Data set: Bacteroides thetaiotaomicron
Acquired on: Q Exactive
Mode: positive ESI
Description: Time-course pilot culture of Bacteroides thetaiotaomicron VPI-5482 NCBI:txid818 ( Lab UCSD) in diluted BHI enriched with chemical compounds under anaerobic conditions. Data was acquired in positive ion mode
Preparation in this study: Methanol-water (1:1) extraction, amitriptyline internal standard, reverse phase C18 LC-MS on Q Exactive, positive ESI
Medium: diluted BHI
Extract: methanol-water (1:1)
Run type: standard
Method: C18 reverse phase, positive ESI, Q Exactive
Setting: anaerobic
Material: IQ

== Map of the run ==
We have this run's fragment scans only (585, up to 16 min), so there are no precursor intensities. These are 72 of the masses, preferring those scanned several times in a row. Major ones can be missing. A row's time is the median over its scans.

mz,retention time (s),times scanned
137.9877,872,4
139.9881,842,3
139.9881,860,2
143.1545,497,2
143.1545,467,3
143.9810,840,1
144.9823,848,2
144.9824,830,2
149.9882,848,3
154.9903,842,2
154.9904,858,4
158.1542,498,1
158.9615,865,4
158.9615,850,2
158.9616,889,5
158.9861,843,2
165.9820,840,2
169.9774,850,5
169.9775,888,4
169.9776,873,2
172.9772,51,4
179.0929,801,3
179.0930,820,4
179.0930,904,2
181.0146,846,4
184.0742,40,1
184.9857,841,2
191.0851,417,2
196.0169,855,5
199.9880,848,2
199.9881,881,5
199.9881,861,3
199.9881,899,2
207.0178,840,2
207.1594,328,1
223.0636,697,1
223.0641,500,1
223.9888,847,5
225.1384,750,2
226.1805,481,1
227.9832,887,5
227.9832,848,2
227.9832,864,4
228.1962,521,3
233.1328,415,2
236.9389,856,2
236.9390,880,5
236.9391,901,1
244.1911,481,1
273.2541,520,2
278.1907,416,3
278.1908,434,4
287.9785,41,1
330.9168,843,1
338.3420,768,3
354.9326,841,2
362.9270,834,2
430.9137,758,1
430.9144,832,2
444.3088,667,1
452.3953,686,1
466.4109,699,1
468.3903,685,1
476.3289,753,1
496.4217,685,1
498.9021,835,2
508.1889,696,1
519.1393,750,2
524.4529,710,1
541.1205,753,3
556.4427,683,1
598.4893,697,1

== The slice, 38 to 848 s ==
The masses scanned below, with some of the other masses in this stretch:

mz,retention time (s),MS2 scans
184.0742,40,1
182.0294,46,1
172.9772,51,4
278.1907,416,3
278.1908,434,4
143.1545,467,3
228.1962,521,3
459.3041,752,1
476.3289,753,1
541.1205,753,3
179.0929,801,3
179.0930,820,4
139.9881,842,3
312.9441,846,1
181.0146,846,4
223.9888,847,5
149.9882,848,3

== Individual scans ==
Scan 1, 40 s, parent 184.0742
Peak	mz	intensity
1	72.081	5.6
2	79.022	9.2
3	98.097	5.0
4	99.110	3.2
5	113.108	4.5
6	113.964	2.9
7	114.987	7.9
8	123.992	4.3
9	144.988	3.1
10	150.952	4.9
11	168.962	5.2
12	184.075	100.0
Tentative composition C5H15NO4P+. This ion alone may not settle the call.

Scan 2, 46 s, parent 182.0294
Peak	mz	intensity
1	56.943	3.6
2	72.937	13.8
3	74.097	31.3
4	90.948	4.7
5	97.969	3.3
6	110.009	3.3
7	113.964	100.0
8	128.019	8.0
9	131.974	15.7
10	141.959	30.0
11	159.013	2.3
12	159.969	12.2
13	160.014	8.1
Reads as inorganic or metal-containing ion.

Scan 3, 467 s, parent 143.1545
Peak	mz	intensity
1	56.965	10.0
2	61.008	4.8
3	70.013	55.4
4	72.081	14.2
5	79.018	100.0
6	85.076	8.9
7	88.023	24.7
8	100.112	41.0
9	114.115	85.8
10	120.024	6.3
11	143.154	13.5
Tentative composition C8H19N2+. The call may need more than this one scan. Some main peaks are unassigned, so the spectrum may be mixed.

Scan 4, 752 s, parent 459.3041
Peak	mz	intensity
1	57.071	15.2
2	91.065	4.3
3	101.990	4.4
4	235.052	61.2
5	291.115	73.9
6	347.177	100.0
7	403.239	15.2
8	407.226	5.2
Likely formula C28H43O3P ([M+H]+, ion C28H44O3P+).
Chance of each structure for C28H43O3P [M+H]+:
49% bis(2,4-ditert-butylphenyl) hydrogen phosphite, CC(C)(C)c1ccc(OP(O)Oc2ccc(C(C)(C)C)cc2C(C)(C)C)c(C(C)(C)C)c1
3% bis(3,5-ditert-butylphenyl) hydrogen phosphite, CC(C)(C)c1cc(OP(O)Oc2cc(C(C)(C)C)cc(C(C)(C)C)c2)cc(C(C)(C)C)c1
3% bis(3,4-ditert-butylphenyl) hydrogen phosphite, CC(C)(C)c1ccc(OP(O)Oc2ccc(C(C)(C)C)c(C(C)(C)C)c2)cc1C(C)(C)C
45% other
Peaks:
403.239 C24H36O3P+ loss of C4H8
347.177 C20H28O3P+ loss of C8H16
291.115 C16H20O3P+ loss of C12H24
235.052 C12H12O3P+
57.071 C4H9+

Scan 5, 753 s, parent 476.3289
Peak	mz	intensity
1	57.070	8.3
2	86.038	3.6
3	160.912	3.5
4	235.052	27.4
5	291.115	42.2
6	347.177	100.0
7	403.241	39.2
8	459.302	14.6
Appears at about the same time as scan 4, and the two masses fit one molecule, C28H43O3P, as [M+H]+ there and [M+NH4]+ here. Tentatively bis(2,4-ditert-butylphenyl) hydrogen phosphite, CC(C)(C)c1ccc(OP(O)Oc2ccc(C(C)(C)C)cc2C(C)(C)C)c(C(C)(C)C)c1 (C28H43O3P, [M+NH4]+). Class: Benzene and substituted derivatives.
Chance of each structure for C28H43O3P [M+NH4]+:
57% bis(2,4-ditert-butylphenyl) hydrogen phosphite, CC(C)(C)c1ccc(OP(O)Oc2ccc(C(C)(C)C)cc2C(C)(C)C)c(C(C)(C)C)c1
43% other
Peaks:
459.302 C28H44O3P+ loss of NH3
403.241 C24H36O3P+ loss of C4H11N
347.177 C20H28O3P+ loss of C8H19N
291.115 C16H20O3P+ loss of C12H27N
235.052 C12H12O3P+
57.070 C4H9+

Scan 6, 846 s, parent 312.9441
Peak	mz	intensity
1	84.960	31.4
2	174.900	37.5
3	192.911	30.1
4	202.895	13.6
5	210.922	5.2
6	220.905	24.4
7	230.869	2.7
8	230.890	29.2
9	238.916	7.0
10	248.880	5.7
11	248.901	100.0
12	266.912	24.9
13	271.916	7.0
Reads as inorganic or metal-containing ion.

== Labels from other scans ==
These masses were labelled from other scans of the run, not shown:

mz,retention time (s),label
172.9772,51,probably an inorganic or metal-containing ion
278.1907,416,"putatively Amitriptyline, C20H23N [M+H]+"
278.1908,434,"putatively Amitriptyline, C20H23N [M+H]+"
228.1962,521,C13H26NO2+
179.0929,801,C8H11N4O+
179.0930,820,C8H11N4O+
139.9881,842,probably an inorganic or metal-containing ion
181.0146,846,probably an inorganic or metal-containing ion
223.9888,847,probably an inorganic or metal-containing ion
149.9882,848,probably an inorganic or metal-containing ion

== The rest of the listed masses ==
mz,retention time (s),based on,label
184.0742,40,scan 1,tentatively C5H15NO4P+
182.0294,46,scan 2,probably an inorganic or metal-containing ion
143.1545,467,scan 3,tentatively C8H19N2+ (the spectrum may be mixed)
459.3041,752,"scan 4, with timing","probably [M+H]+ of the molecule that gives 476.3289 (C28H43O3P), usually a lab contaminant"
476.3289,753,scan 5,"tentatively bis(2,4-ditert-butylphenyl) hydrogen phosphite, C28H43O3P [M+NH4]+, usually a lab contaminant"
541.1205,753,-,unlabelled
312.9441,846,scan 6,probably an inorganic or metal-containing ion

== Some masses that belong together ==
- At 753 s, 2 masses probably come from one molecule, tentatively bis(2,4-ditert-butylphenyl) hydrogen phosphite (C28H43O3P), usually a lab contaminant: 476.3289 [M+NH4]+ and 459.3041 [M+H]+.